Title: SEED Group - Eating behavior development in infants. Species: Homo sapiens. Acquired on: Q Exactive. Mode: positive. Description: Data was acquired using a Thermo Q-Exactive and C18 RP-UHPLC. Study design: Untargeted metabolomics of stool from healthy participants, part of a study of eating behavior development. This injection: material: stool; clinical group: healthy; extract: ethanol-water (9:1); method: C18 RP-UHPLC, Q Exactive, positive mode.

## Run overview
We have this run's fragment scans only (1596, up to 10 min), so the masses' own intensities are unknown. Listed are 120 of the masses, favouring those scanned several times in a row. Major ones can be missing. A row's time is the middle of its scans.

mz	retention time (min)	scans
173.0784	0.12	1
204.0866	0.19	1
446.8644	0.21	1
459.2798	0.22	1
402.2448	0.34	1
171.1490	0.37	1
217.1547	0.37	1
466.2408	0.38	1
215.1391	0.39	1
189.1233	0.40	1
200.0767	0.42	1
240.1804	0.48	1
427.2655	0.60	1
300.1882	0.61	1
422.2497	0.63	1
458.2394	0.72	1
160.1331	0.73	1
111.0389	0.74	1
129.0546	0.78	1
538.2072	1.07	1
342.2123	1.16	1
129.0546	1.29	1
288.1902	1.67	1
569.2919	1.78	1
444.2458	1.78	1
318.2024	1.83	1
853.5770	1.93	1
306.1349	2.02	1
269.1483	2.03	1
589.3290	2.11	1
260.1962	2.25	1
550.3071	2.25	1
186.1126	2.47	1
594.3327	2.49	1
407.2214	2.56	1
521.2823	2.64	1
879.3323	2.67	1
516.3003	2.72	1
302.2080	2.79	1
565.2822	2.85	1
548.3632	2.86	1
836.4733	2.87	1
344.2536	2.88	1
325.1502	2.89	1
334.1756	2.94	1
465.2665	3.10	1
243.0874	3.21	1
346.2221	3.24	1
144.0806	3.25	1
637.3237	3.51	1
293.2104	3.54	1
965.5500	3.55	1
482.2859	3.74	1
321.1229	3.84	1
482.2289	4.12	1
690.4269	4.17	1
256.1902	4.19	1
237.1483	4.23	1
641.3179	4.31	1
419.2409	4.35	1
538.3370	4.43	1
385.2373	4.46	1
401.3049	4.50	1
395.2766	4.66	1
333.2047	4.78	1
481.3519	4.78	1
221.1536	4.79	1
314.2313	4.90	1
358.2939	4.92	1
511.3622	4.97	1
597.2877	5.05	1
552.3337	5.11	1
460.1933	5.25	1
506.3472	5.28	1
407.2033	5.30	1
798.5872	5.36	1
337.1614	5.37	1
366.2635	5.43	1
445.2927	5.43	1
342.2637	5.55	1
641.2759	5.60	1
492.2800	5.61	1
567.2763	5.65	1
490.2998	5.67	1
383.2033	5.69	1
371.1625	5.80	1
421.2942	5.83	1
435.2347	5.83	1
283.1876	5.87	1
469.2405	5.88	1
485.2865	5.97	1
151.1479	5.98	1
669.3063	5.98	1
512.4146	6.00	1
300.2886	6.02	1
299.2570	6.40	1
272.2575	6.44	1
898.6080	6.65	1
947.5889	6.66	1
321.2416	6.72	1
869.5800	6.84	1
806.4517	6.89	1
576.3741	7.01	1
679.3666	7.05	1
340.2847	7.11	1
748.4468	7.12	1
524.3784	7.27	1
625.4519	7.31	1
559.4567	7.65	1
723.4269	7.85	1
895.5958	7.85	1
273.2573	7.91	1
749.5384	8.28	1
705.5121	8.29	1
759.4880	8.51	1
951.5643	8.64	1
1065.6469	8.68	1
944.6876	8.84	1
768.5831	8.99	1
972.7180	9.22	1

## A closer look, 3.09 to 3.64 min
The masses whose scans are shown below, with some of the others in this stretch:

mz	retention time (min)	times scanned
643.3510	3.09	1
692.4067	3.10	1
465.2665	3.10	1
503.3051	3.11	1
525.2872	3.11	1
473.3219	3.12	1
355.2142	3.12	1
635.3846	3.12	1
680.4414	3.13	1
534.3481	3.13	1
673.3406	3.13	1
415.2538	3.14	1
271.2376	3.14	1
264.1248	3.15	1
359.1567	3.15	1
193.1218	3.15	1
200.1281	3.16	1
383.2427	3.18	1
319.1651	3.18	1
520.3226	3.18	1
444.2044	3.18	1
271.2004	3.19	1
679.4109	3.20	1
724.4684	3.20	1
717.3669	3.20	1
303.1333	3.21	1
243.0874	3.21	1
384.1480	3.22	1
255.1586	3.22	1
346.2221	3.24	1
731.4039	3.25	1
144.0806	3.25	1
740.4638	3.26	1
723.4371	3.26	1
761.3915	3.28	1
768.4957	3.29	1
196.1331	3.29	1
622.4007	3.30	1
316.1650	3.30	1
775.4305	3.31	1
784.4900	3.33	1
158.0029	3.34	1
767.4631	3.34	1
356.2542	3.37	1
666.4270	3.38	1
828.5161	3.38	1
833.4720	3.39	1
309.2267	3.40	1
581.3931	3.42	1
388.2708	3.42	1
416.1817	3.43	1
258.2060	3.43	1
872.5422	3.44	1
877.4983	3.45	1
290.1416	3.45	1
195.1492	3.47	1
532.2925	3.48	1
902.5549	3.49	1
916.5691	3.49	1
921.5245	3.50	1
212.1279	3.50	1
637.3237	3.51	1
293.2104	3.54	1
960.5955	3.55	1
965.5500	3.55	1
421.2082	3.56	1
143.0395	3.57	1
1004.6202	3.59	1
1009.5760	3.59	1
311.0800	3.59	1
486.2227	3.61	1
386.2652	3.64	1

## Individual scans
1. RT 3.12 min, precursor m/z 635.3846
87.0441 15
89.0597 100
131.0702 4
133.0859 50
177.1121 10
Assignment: [M+H]+ of C28H58O15, probably HO-PEG14-OH, OCCOCCOCCOCCOCCOCCOCCOCCOCCOCCOCCOCCOCCOCCO. Likely class: Organooxygen compounds.
Candidates for C28H58O15 [M+H]+, with the chance of each: HO-PEG14-OH, OCCOCCOCCOCCOCCOCCOCCOCCOCCOCCOCCOCCOCCOCCO: 0.83 | something else: 0.17
Assigned peaks: 87.0441 C4H7O2+ | 89.0597 C4H9O2+ from *CCOCCO | 177.1121 C8H17O4+ from *CCOCCOCCOCCO

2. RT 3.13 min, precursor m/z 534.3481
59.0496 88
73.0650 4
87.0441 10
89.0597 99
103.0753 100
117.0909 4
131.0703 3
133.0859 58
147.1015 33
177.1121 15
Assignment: [M+NH4]+ of C23H48O12, probably COCCOCCOCCOCCOCCOCCOCCOCCOCCOCCOCCO. Likely class: Organooxygen compounds.
Candidates for C23H48O12 [M+NH4]+, with the chance of each: COCCOCCOCCOCCOCCOCCOCCOCCOCCOCCOCCO: 0.72 | something else: 0.28
Assigned peaks: 59.0496 C3H7O+ | 87.0441 C4H7O2+ | 89.0597 C4H9O2+ | 103.0753 C5H11O2+ from *CCOCCOC | 147.1015 C7H15O3+ from *CCOCCOCCOC | 177.1121 C8H17O4+

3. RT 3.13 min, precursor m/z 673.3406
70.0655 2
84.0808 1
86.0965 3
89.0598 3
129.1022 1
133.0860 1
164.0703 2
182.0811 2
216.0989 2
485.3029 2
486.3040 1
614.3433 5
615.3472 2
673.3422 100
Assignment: Elutes with scan 1, and together they fit one molecule, C28H58O15, as [M+H]+ there and [M+K]+ here. Without that clue: Fragments with one fitting formula: 129.1022 C6H13N2O+, 89.0598 C4H9O2+, 86.0965 C5H12N+, 84.0808 C5H10N+, 70.0655 C4H8N+. Formula: undetermined. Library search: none.

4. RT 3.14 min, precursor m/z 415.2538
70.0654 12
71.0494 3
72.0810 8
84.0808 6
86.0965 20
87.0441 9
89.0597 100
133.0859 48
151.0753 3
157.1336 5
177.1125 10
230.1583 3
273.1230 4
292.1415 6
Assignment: Fragments with one fitting formula: 89.0597 C4H9O2+, 87.0441 C4H7O2+, 86.0965 C5H12N+, 84.0808 C5H10N+, 72.0810 C4H10N+, 70.0654 C4H8N+. Formula candidates: C19H35N4O6+, score 0.09. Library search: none.

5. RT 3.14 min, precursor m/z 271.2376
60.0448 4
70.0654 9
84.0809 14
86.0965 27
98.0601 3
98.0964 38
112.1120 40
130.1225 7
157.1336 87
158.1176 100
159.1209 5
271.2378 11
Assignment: Ion formula probably C15H31N2O2+.
Assigned peaks: 70.0654 C4H8N+ | 84.0809 C5H10N+ (loss of C10H21NO2) | 86.0965 C5H12N+ (loss of C10H19NO2) | 98.0964 C6H12N+ (loss of C9H19NO2) | 112.1120 C7H14N+ (loss of C8H17NO2) | 130.1225 C7H16NO+ (loss of C8H15NO) | 157.1336 C8H17N2O+ (loss of C7H14O) | 158.1176 C8H16NO2+ (loss of C7H15N) | 271.2378 precursor

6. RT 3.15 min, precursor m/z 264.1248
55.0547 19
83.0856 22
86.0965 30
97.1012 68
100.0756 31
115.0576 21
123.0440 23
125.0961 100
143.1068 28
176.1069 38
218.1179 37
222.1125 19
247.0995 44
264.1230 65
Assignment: Mass differences fit NH3 to 247.0995. Fragments with one fitting formula: 143.1068 C8H15O2+, 125.0961 C8H13O+, 123.0440 C7H7O2+, 97.1012 C7H13+, 86.0965 C5H12N+, 83.0856 C6H11+, 55.0547 C4H7+. Formula candidates: C11H22NO4S+, score 0.23. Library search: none.

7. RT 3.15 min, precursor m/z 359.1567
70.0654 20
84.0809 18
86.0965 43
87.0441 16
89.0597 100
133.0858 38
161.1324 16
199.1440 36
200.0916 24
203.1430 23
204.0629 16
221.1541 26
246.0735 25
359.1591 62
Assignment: Ion C17H24N2NaO5+, likely [M+Na]+ of C17H24N2O5; structure open. This scan alone may not settle the call.
Assigned peaks: 70.0654 C4H8N+ | 84.0809 C5H10N+ | 86.0965 C5H12N+ | 87.0441 C4H7O2+ | 161.1324 C12H17+ (loss of C5H7N2NaO5) | 199.1440 C10H19N2O2+ (loss of C7H5NaO3) | 200.0916 C9H14NO4+ (loss of C8H10NNaO) | 203.1430 C14H19O+ (loss of C3H5N2NaO4) | 204.0629 C9H11NNaO3+ (loss of C8H13NO2) | 221.1541 C14H21O2+ (loss of C3H3N2NaO3) | 246.0735 C11H13NNaO4+ (loss of C6H11NO) | 359.1591 precursor

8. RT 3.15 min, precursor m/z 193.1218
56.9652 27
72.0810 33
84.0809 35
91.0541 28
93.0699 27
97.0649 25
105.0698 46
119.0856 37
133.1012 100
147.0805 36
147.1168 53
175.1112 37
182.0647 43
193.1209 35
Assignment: Mass differences fit H2O to 175.1112, CH2O2 to 147.1168, C2H6O to 147.0805. Fragments with one fitting formula: 147.1168 C11H15+, 119.0856 C9H11+, 105.0698 C8H9+, 97.0649 C6H9O+, 93.0699 C7H9+, 91.0541 C7H7+, 84.0809 C5H10N+, 72.0810 C4H10N+. Formula: undetermined. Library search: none.

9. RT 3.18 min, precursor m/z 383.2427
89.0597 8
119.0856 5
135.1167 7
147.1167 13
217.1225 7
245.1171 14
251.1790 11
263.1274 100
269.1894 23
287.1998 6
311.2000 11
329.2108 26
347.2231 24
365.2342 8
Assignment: Composition C21H35O6+; not identified further. This scan alone may not settle the call. Much of the strong signal is not assigned to this ion.

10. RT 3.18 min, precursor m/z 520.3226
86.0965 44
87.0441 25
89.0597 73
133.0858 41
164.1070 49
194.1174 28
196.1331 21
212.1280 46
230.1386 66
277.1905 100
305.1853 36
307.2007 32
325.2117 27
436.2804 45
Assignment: Fragments with one fitting formula: 164.1070 C10H14NO+, 89.0597 C4H9O2+, 87.0441 C4H7O2+, 86.0965 C5H12N+. Formula: undetermined. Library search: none.

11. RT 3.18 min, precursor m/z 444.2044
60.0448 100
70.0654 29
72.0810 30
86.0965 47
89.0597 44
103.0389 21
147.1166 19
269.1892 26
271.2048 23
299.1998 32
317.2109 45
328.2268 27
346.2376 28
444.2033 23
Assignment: Fragments with one fitting formula: 147.1166 C11H15+, 103.0389 C4H7O3+, 89.0597 C4H9O2+, 86.0965 C5H12N+, 72.0810 C4H10N+, 70.0654 C4H8N+, 60.0448 C2H6NO+. Formula candidates: C21H34NO7S+, score 0.50. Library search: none.

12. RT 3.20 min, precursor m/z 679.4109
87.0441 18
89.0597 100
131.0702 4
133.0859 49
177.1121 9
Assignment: [M+H]+ of C30H62O16, probably HO-PEG15-OH, OCCOCCOCCOCCOCCOCCOCCOCCOCCOCCOCCOCCOCCOCCOCCO. Likely class: Organooxygen compounds.
Candidates for C30H62O16 [M+H]+, with the chance of each: HO-PEG15-OH, OCCOCCOCCOCCOCCOCCOCCOCCOCCOCCOCCOCCOCCOCCOCCO: 0.86 | something else: 0.14
Assigned peaks: 87.0441 C4H7O2+ | 89.0597 C4H9O2+ from *CCOCCO | 131.0702 C6H11O3+ | 177.1121 C8H17O4+ from *CCOCCOCCOCCO

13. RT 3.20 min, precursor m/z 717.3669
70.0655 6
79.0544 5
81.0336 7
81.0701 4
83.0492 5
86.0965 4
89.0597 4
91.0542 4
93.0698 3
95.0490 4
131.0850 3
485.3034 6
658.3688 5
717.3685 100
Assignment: Comes out with scan 12, and together they fit one molecule, C30H62O16, as [M+H]+ there and [M+K]+ here. Going by this scan only: Fragments with one fitting formula: 131.0850 C10H11+, 93.0698 C7H9+, 91.0542 C7H7+, 89.0597 C4H9O2+, 86.0965 C5H12N+, 83.0492 C5H7O+, 81.0701 C6H9+, 81.0336 C5H5O+, 79.0544 C6H7+, 70.0655 C4H8N+. Formula: undetermined. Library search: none.

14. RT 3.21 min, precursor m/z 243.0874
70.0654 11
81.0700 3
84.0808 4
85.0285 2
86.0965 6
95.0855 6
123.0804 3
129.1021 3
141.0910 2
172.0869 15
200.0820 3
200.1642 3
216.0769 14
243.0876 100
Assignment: Composition C12H11N4O2+; not identified further. This scan alone may not settle the call.

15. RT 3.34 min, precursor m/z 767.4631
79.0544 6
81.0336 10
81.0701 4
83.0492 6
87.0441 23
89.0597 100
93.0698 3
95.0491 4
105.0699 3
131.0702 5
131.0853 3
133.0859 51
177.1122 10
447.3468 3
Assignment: [M+H]+ of C34H70O18, probably HO-PEG17-OH, OCCOCCOCCOCCOCCOCCOCCOCCOCCOCCOCCOCCOCCOCCOCCOCCOCCO.
Candidates for C34H70O18 [M+H]+, with the chance of each: HO-PEG17-OH, OCCOCCOCCOCCOCCOCCOCCOCCOCCOCCOCCOCCOCCOCCOCCOCCOCCO: 0.77 | something else: 0.23
Assigned peaks: 79.0544 C6H7+ | 81.0336 C5H5O+ | 83.0492 C5H7O+ | 87.0441 C4H7O2+ | 89.0597 C4H9O2+ from *CCOCCO | 95.0491 C6H7O+ | 131.0702 C6H11O3+ | 177.1122 C8H17O4+ from *CCOCCOCCOCCO

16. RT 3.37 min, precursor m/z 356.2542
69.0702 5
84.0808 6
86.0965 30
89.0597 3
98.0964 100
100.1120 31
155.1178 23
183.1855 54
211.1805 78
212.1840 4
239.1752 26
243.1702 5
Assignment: Ion formula probably C18H34N3O4+.
Assigned peaks: 69.0702 C5H9+ | 84.0808 C5H10N+ | 86.0965 C5H12N+ | 98.0964 C6H12N+ | 100.1120 C6H14N+ | 155.1178 C8H15N2O+ | 183.1855 C11H23N2+ (loss of C7H11NO4) | 211.1805 C12H23N2O+ (loss of C6H11NO3) | 239.1752 C13H23N2O2+ (loss of C5H11NO2) | 243.1702 C12H23N2O3+ (loss of C6H11NO)

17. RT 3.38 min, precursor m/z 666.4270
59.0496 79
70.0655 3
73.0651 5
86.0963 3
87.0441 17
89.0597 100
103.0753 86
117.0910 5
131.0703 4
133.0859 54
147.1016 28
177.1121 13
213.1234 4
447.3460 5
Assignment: Ion C29H64NO15+, likely [M+NH4]+ of C29H60O15; structure open. Likely class: Organooxygen compounds.
Candidates for C29H60O15 [M+NH4]+, with the chance of each: COCCOCCOCCOCCOCCOCCOCCOCCOCCOCCOCCOCCOCCOCCO: 0.49 | something else: 0.51
Assigned peaks: 59.0496 C3H7O+ | 73.0651 C4H9O+ | 87.0441 C4H7O2+ | 89.0597 C4H9O2+ | 103.0753 C5H11O2+ | 117.0910 C6H13O2+ | 131.0703 C6H11O3+ | 147.1016 C7H15O3+ | 177.1121 C8H17O4+

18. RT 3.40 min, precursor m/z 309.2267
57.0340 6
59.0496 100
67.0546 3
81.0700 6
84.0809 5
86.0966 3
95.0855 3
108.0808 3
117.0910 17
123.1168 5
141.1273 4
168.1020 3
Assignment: Ion C15H33O6+, likely [M+H]+ of C15H32O6; structure open. Likely class: Organooxygen compounds.
Candidates for C15H32O6 [M+H]+, with the chance of each: PPG (5), CC(O)COC(C)COC(C)COC(C)COC(C)CO: 0.28 | CC(O)COCC(C)OC(C)COCC(C)OC(C)CO: 0.08 | CC(O)COC(C)COCC(C)OCC(C)OCC(C)O: 0.04 | OCCCOCCCOCCCOCCCOCCCO: 0.03 | something else: 0.57
Assigned peaks: 57.0340 C3H5O+ | 59.0496 C3H7O+ | 81.0700 C6H9+ | 117.0910 C6H13O2+ (loss of C9H20O4) | 123.1168 C9H15+ | 141.1273 C9H17O+

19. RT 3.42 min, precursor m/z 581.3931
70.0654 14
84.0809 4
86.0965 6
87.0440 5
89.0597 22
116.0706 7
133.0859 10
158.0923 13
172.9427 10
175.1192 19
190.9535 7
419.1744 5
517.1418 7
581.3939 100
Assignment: Fragments with one fitting formula: 158.0923 C6H12N3O2+, 116.0706 C5H10NO2+, 89.0597 C4H9O2+, 87.0440 C4H7O2+, 86.0965 C5H12N+, 84.0809 C5H10N+, 70.0654 C4H8N+. Formula: undetermined. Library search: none.

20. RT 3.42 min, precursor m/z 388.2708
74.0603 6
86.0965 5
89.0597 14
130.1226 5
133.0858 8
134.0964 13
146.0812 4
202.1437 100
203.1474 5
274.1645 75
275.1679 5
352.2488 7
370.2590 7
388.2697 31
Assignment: Formula candidates: C20H38NO6+, score 0.65. Top candidate: [M+H]+ of C20H37NO6. If C20H38NO6+: peaks explained: 370.2590 C20H36NO5+, 352.2488 C20H34NO4+, 274.1645 C13H24NO5+, 202.1437 C10H20NO3+, 134.0964 C9H12N+, 130.1226 C7H16NO+, 89.0597 C4H9O2+, 86.0965 C5H12N+, 74.0603 C3H8NO+. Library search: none.

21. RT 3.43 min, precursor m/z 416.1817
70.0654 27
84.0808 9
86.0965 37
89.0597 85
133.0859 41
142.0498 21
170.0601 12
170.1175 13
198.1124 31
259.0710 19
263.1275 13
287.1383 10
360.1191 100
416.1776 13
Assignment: Mass differences fit C4H8 to 360.1191. Fragments with one fitting formula: 142.0498 C6H8NO3+, 89.0597 C4H9O2+, 86.0965 C5H12N+, 84.0808 C5H10N+, 70.0654 C4H8N+. Formula candidates: C21H26N3O6+, score 0.43. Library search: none.

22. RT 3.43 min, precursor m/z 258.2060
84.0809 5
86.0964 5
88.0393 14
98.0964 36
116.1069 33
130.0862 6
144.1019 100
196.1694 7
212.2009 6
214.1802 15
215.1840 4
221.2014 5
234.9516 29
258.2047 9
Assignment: Ion C14H28NO3+, likely [M+H]+ of C14H27NO3; structure open. Likely class: Carboxylic acids and derivatives.
Assigned peaks: 84.0809 C5H10N+ (loss of C9H18O3) | 86.0964 C5H12N+ (loss of C9H16O3) | 88.0393 C3H6NO2+ (loss of C11H22O) | 98.0964 C6H12N+ (loss of C8H16O3) | 116.1069 C6H14NO+ (loss of C8H14O2) | 130.0862 C6H12NO2+ (loss of C8H16O) | 144.1019 C7H14NO2+ (loss of C7H14O) | 196.1694 C12H22NO+ (loss of C2H6O2) | 212.2009 C13H26NO+ (loss of CH2O2) | 214.1802 C12H24NO2+ (loss of C2H4O) | 258.2047 precursor

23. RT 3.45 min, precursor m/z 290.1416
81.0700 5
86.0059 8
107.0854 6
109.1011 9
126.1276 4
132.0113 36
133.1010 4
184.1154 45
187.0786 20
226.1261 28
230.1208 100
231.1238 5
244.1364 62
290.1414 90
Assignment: Ion C13H24NO4S+, likely [M+H]+ of C13H23NO4S; structure open. Likely class: Carboxylic acids and derivatives.
Assigned peaks: 81.0700 C6H9+ | 86.0059 C3H4NS+ | 107.0854 C8H11+ (loss of C5H13NO4S) | 109.1011 C8H13+ (loss of C5H11NO4S) | 126.1276 C8H16N+ (loss of C5H8O4S) | 132.0113 C4H6NO2S+ (loss of C9H18O2) | 184.1154 C10H18NS+ (loss of C3H6O4) | 187.0786 C9H15O2S+ (loss of C4H9NO2) | 226.1261 C12H20NOS+ (loss of CH2O2 + H2O) | 230.1208 C11H20NO2S+ (loss of C2H4O2) | 244.1364 C12H22NO2S+ (loss of CH2O2) | 290.1414 precursor

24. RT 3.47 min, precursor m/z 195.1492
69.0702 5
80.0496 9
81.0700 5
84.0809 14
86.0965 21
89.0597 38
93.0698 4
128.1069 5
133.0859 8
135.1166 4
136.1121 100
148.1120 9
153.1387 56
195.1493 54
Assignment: Composition C11H19N2O+; not identified further.
Assigned peaks: 69.0702 C5H9+ (loss of C6H10N2O) | 80.0496 C5H6N+ (loss of C6H13NO) | 81.0700 C6H9+ (loss of C5H10N2O) | 84.0809 C5H10N+ (loss of C6H9NO) | 86.0965 C5H12N+ (loss of C6H7NO) | 93.0698 C7H9+ (loss of C4H10N2O) | 128.1069 C7H14NO+ (loss of C4H5N) | 135.1166 C10H15+ (loss of CH4N2O) | 136.1121 C9H14N+ (loss of C2H5NO) | 148.1120 C10H14N+ (loss of CH5NO) | 153.1387 C9H17N2+ (loss of C2H2O) | 195.1493 precursor

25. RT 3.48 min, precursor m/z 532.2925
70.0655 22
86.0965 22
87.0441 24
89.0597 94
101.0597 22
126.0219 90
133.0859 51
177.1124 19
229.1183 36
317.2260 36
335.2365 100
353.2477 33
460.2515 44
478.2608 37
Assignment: Ion C26H46NO8S+, likely [M+H]+ of C26H45NO8S; structure open.
Assigned peaks: 70.0655 C4H8N+ | 86.0965 C5H12N+ | 87.0441 C4H7O2+ | 89.0597 C4H9O2+ | 101.0597 C5H9O2+ | 126.0219 C2H8NO3S+ | 177.1124 C8H17O4+ | 317.2260 C24H29+ | 335.2365 C24H31O+ | 353.2477 C24H33O2+ | 460.2515 C26H38NO4S+ | 478.2608 C26H40NO5S+ (loss of 3 H2O)

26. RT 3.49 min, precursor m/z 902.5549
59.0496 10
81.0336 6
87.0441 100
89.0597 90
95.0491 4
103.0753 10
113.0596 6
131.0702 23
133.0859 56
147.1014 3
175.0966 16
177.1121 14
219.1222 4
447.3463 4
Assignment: Ion formula probably C39H84NO21+.
Assigned peaks: 59.0496 C3H7O+ | 81.0336 C5H5O+ | 87.0441 C4H7O2+ | 89.0597 C4H9O2+ | 95.0491 C6H7O+ | 103.0753 C5H11O2+ | 113.0596 C6H9O2+ | 131.0702 C6H11O3+ | 175.0966 C8H15O4+ | 177.1121 C8H17O4+

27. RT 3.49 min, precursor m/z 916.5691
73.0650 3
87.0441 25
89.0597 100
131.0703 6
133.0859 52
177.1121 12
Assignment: [M+NH4]+ of C40H82O21, probably OCCOCCOCCOCCOCCOCCOCCOCCOCCOCCOCCOCCOCCOCCOCCOCCOCCOCCOCCOCCO. Likely class: Organooxygen compounds.
Candidates for C40H82O21 [M+NH4]+, with the chance of each: OCCOCCOCCOCCOCCOCCOCCOCCOCCOCCOCCOCCOCCOCCOCCOCCOCCOCCOCCOCCO: 0.77 | something else: 0.23
Assigned peaks: 87.0441 C4H7O2+ | 89.0597 C4H9O2+ from *CCOCCO | 131.0703 C6H11O3+ | 177.1121 C8H17O4+ from *CCOCCOCCOCCO

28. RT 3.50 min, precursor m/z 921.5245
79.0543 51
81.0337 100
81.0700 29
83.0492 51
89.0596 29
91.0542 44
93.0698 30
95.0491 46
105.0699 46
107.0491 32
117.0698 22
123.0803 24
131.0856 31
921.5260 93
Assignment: Appears at about the same time as scan 27, and together they fit one molecule, C40H82O21, as [M+NH4]+ there and [M+Na]+ here. Tentatively OCCOCCOCCOCCOCCOCCOCCOCCOCCOCCOCCOCCOCCOCCOCCOCCOCCOCCOCCOCCO (C40H82O21, [M+Na]+). This scan alone may not settle the call.
Candidates for C40H82O21 [M+Na]+, with the chance of each: OCCOCCOCCOCCOCCOCCOCCOCCOCCOCCOCCOCCOCCOCCOCCOCCOCCOCCOCCOCCO: 0.60 | something else: 0.40
Assigned peaks: 79.0543 C6H7+ | 81.0337 C5H5O+ | 81.0700 C6H9+ | 83.0492 C5H7O+ | 89.0596 C4H9O2+ | 91.0542 C7H7+ | 93.0698 C7H9+ | 95.0491 C6H7O+ | 105.0699 C8H9+ | 107.0491 C7H7O+ | 117.0698 C9H9+ | 123.0803 C8H11O+ | 131.0856 C10H11+ | 921.5260 precursor

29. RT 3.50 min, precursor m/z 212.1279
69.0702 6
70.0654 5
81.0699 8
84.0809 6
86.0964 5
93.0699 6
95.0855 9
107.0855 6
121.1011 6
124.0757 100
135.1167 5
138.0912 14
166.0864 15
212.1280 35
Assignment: Composition C11H18NO3+; not identified further.
Assigned peaks: 69.0702 C5H9+ (loss of C6H9NO3) | 70.0654 C4H8N+ (loss of C7H10O3) | 81.0699 C6H9+ (loss of C5H9NO3) | 84.0809 C5H10N+ (loss of C6H8O3) | 86.0964 C5H12N+ (loss of C6H6O3) | 93.0699 C7H9+ (loss of C4H9NO3) | 95.0855 C7H11+ (loss of C4H7NO3) | 107.0855 C8H11+ (loss of C3H7NO3) | 124.0757 C7H10NO+ (loss of C4H8O2) | 135.1167 C10H15+ (loss of CH3NO3) | 138.0912 C8H12NO+ (loss of C3H6O2) | 166.0864 C9H12NO2+ (loss of C2H6O) | 212.1280 precursor

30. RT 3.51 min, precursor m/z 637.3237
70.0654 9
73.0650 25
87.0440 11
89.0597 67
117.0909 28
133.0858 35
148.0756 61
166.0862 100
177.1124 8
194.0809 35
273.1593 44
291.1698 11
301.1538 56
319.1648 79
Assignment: The ion at 319.1648 would be the monomer if this is a proton-bound dimer. Fragments with one fitting formula: 89.0597 C4H9O2+, 87.0440 C4H7O2+, 73.0650 C4H9O+, 70.0654 C4H8N+. Formula: undetermined. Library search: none.

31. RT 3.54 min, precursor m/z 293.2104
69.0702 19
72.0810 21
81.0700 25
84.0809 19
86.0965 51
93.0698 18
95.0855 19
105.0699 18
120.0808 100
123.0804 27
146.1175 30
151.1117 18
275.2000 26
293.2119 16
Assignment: Mass differences fit H2O to 275.2000. Fragments with one fitting formula: 151.1117 C10H15O+, 123.0804 C8H11O+, 105.0699 C8H9+, 95.0855 C7H11+, 93.0698 C7H9+, 86.0965 C5H12N+, 84.0809 C5H10N+, 81.0700 C6H9+, 72.0810 C4H10N+, 69.0702 C5H9+. Formula: undetermined. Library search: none.

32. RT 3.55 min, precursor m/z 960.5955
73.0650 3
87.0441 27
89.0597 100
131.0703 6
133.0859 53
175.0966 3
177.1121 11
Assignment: [M+NH4]+ of C42H86O22, probably OCCOCCOCCOCCOCCOCCOCCOCCOCCOCCOCCOCCOCCOCCOCCOCCOCCOCCOCCOCCOCCO. This scan alone may not settle the call.
Candidates for C42H86O22 [M+NH4]+, with the chance of each: OCCOCCOCCOCCOCCOCCOCCOCCOCCOCCOCCOCCOCCOCCOCCOCCOCCOCCOCCOCCOCCO: 0.72 | something else: 0.28
Assigned peaks: 87.0441 C4H7O2+ | 89.0597 C4H9O2+ from *CCOCCO | 131.0703 C6H11O3+ | 177.1121 C8H17O4+ from *CCOCCOCCOCCO

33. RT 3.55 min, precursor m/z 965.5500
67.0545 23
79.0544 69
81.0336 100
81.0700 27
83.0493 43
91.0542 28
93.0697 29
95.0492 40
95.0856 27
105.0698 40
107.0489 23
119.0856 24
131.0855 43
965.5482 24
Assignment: Appears at about the same time as scan 32, and together they fit one molecule, C42H86O22, as [M+NH4]+ there and [M+Na]+ here. From this scan alone: Fragments with one fitting formula: 131.0855 C10H11+, 119.0856 C9H11+, 105.0698 C8H9+, 95.0856 C7H11+, 95.0492 C6H7O+, 93.0697 C7H9+, 91.0542 C7H7+, 83.0493 C5H7O+, 81.0700 C6H9+, 81.0336 C5H5O+, 79.0544 C6H7+, 67.0545 C5H7+. Formula: undetermined. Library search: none.

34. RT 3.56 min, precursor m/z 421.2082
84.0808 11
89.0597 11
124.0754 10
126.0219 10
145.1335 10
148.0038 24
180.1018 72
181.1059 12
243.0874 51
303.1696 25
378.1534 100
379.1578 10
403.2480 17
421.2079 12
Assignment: Fragments with one fitting formula: 145.1335 C7H17N2O+, 89.0597 C4H9O2+, 84.0808 C5H10N+. Formula candidates: C20H29N4O6+, score 0.08. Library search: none.

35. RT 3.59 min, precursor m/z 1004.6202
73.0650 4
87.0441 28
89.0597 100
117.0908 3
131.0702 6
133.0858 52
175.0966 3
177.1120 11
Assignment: [M+NH4]+ of C44H90O23, probably OCCOCCOCCOCCOCCOCCOCCOCCOCCOCCOCCOCCOCCOCCOCCOCCOCCOCCOCCOCCOCCOCCO. Likely class: Organooxygen compounds.
Candidates for C44H90O23 [M+NH4]+, with the chance of each: OCCOCCOCCOCCOCCOCCOCCOCCOCCOCCOCCOCCOCCOCCOCCOCCOCCOCCOCCOCCOCCOCCO: 0.75 | something else: 0.25
Assigned peaks: 87.0441 C4H7O2+ | 89.0597 C4H9O2+ from *CCOCCO | 131.0702 C6H11O3+ | 177.1120 C8H17O4+ from *CCOCCOCCOCCO

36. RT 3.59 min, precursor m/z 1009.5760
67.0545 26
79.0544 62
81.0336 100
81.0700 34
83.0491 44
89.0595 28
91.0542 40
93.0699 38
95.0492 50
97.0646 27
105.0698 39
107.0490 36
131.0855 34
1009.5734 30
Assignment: Comes out with scan 35, and together they fit one molecule, C44H90O23, as [M+NH4]+ there and [M+Na]+ here. From this scan alone: Fragments with one fitting formula: 131.0855 C10H11+, 105.0698 C8H9+, 95.0492 C6H7O+, 93.0699 C7H9+, 91.0542 C7H7+, 89.0595 C4H9O2+, 83.0491 C5H7O+, 81.0700 C6H9+, 81.0336 C5H5O+, 79.0544 C6H7+, 67.0545 C5H7+. Formula: undetermined. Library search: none.

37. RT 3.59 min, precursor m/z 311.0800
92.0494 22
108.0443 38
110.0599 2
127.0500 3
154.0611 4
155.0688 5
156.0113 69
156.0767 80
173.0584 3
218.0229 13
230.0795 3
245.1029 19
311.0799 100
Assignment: Level 2: Sulfadimethoxine | C12H14N4O4S | [M+H]+ | COc1cc(NS(=O)(=O)c2ccc(N)cc2)nc(OC)n1 The isomer Sulfadoxine (COc1ncnc(NS(=O)(=O)c2ccc(N)cc2)c1OC) fits about as well.
Assigned peaks: 92.0494 C6H6N+ | 108.0443 C6H6NO+ | 110.0599 C6H8NO+ | 127.0500 C5H7N2O2+ (loss of C7H8N2O2S) | 154.0611 C6H8N3O2+ (loss of C6H7NO2S) | 156.0113 C6H6NO2S+ (loss of C6H9N3O2) | 156.0767 C6H10N3O2+ (loss of C6H5NO2S) | 218.0229 C6H8N3O4S+ (loss of C6H7N) | 245.1029 C12H13N4O2+ (loss of H2O2S) | 311.0799 precursor

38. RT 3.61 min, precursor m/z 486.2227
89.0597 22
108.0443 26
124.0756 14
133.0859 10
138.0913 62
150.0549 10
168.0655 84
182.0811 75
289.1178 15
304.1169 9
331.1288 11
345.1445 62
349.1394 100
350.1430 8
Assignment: Fragments with one fitting formula: 138.0913 C8H12NO+, 89.0597 C4H9O2+. Formula candidates: C25H32N3O7+, score 0.20. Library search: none.

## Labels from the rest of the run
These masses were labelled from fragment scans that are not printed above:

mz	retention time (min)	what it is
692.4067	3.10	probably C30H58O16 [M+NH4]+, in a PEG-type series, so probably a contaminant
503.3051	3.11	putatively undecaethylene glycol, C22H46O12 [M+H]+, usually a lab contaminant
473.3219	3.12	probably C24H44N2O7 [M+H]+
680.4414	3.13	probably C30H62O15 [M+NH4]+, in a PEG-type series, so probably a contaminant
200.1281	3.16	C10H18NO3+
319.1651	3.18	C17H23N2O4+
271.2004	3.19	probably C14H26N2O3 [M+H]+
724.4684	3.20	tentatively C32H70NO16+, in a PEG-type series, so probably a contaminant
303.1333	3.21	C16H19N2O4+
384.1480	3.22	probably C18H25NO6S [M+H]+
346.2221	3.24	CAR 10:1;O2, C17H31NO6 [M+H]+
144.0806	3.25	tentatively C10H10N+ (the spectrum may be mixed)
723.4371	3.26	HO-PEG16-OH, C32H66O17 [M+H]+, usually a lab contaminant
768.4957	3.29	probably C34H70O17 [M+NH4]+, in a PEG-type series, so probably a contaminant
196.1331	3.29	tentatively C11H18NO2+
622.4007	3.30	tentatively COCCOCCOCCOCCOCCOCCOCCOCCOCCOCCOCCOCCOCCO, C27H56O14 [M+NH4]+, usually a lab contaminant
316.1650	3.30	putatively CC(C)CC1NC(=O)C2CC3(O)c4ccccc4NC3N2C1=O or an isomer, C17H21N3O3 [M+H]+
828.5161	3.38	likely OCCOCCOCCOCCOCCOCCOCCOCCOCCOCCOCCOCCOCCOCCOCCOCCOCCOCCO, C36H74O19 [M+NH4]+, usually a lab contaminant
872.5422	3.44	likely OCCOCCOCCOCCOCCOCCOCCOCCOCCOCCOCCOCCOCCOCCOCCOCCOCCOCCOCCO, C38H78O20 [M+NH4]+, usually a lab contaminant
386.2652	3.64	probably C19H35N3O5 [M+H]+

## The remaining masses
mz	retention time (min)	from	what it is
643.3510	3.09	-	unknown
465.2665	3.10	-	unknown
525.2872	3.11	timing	probably [M+Na]+ of the molecule that gives 503.3051 (putatively undecaethylene glycol), usually a lab contaminant
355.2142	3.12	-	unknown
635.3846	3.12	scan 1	likely HO-PEG14-OH, C28H58O15 [M+H]+, usually a lab contaminant
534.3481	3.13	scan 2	likely COCCOCCOCCOCCOCCOCCOCCOCCOCCOCCOCCO, C23H48O12 [M+NH4]+, usually a lab contaminant
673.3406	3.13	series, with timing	probably [M+K]+ of the molecule that gives 635.3846 (likely HO-PEG14-OH), usually a lab contaminant
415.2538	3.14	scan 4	unknown
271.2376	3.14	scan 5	tentatively C15H31N2O2+
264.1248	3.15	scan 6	unknown
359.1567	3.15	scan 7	probably C17H24N2O5 [M+Na]+
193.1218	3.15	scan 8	unknown
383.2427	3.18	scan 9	probably C21H35O6+ (the spectrum may be mixed)
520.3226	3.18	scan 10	unknown
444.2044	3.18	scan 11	unknown
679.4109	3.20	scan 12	likely HO-PEG15-OH, C30H62O16 [M+H]+, usually a lab contaminant
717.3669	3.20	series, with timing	probably [M+K]+ of the molecule that gives 679.4109 (likely HO-PEG15-OH), usually a lab contaminant
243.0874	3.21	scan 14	probably C12H11N4O2+
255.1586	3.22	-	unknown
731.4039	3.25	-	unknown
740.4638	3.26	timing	probably [M+NH4]+ of the molecule that gives 723.4371 (HO-PEG16-OH), usually a lab contaminant
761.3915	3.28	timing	probably [M+K]+ of the molecule that gives 723.4371 (HO-PEG16-OH), usually a lab contaminant
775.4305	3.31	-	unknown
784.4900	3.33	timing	probably [M+NH4]+ of the molecule that gives 767.4631 (likely HO-PEG17-OH), usually a lab contaminant
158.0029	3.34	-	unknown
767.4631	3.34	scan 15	likely HO-PEG17-OH, C34H70O18 [M+H]+, usually a lab contaminant
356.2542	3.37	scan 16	tentatively C18H34N3O4+
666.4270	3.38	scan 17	probably C29H60O15 [M+NH4]+
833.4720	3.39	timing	probably [M+Na]+ of the molecule that gives 828.5161 (C36H74O19), usually a lab contaminant
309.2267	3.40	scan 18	probably C15H32O6 [M+H]+
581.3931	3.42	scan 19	unknown
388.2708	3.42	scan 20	unknown
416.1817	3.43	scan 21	unknown
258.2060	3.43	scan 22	probably C14H27NO3 [M+H]+
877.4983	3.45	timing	probably [M+Na]+ of the molecule that gives 872.5422 (C38H78O20), usually a lab contaminant
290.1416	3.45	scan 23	probably C13H23NO4S [M+H]+
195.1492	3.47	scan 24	C11H19N2O+
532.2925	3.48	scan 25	probably C26H45NO8S [M+H]+
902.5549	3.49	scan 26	tentatively C39H84NO21+
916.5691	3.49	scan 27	likely OCCOCCOCCOCCOCCOCCOCCOCCOCCOCCOCCOCCOCCOCCOCCOCCOCCOCCOCCOCCO, C40H82O21 [M+NH4]+, usually a lab contaminant
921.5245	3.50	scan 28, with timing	probably [M+Na]+ of the molecule that gives 916.5691 (C40H82O21), usually a lab contaminant
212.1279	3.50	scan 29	C11H18NO3+
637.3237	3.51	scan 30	unknown
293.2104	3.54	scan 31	unknown
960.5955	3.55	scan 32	likely OCCOCCOCCOCCOCCOCCOCCOCCOCCOCCOCCOCCOCCOCCOCCOCCOCCOCCOCCOCCOCCO, C42H86O22 [M+NH4]+, usually a lab contaminant
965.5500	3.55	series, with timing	probably [M+Na]+ of the molecule that gives 960.5955 (C42H86O22), usually a lab contaminant
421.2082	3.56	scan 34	unknown
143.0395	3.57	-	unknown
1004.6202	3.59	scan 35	likely OCCOCCOCCOCCOCCOCCOCCOCCOCCOCCOCCOCCOCCOCCOCCOCCOCCOCCOCCOCCOCCOCCO, C44H90O23 [M+NH4]+, usually a lab contaminant
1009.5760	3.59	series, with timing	probably [M+Na]+ of the molecule that gives 1004.6202 (C44H90O23), usually a lab contaminant
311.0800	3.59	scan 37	putatively Sulfadimethoxine or an isomer, C12H14N4O4S [M+H]+, often an added standard
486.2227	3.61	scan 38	unknown

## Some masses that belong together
- At 3.11 min, 2 masses probably come from one molecule, putatively undecaethylene glycol (C22H46O12), usually a lab contaminant: 503.3051 [M+H]+ and 525.2872 [M+Na]+.
- At 3.12 min, 2 masses probably come from one molecule, likely HO-PEG14-OH (C28H58O15), usually a lab contaminant: 635.3846 [M+H]+ and 673.3406 [M+K]+.
- At 3.20 min, 2 masses probably come from one molecule, likely HO-PEG15-OH (C30H62O16), usually a lab contaminant: 679.4109 [M+H]+ and 717.3669 [M+K]+.
- At 3.26 min, 3 masses probably come from one molecule, HO-PEG16-OH (C32H66O17), usually a lab contaminant: 723.4371 [M+H]+, 740.4638 [M+NH4]+ and 761.3915 [M+K]+.
- At 3.34 min, 2 masses probably come from one molecule, likely HO-PEG17-OH (C34H70O18), usually a lab contaminant: 767.4631 [M+H]+ and 784.4900 [M+NH4]+.
- At 3.38 min, 2 masses probably come from one molecule, likely OCCOCCOCCOCCOCCOCCOCCOCCOCCOCCOCCOCCOCCOCCOCCOCCOCCOCCO (C36H74O19), usually a lab contaminant: 828.5161 [M+NH4]+ and 833.4720 [M+Na]+.
- At 3.44 min, 2 masses probably come from one molecule, likely OCCOCCOCCOCCOCCOCCOCCOCCOCCOCCOCCOCCOCCOCCOCCOCCOCCOCCOCCO (C38H78O20), usually a lab contaminant: 872.5422 [M+NH4]+ and 877.4983 [M+Na]+.
- At 3.49 min, 2 masses probably come from one molecule, likely OCCOCCOCCOCCOCCOCCOCCOCCOCCOCCOCCOCCOCCOCCOCCOCCOCCOCCOCCOCCO (C40H82O21), usually a lab contaminant: 916.5691 [M+NH4]+ and 921.5245 [M+Na]+.
- At 3.55 min, 2 masses probably come from one molecule, likely OCCOCCOCCOCCOCCOCCOCCOCCOCCOCCOCCOCCOCCOCCOCCOCCOCCOCCOCCOCCOCCO (C42H86O22), usually a lab contaminant: 960.5955 [M+NH4]+ and 965.5500 [M+Na]+.
- At 3.59 min, 2 masses probably come from one molecule, likely OCCOCCOCCOCCOCCOCCOCCOCCOCCOCCOCCOCCOCCOCCOCCOCCOCCOCCOCCOCCOCCOCCO (C44H90O23), usually a lab contaminant: 1004.6202 [M+NH4]+ and 1009.5760 [M+Na]+.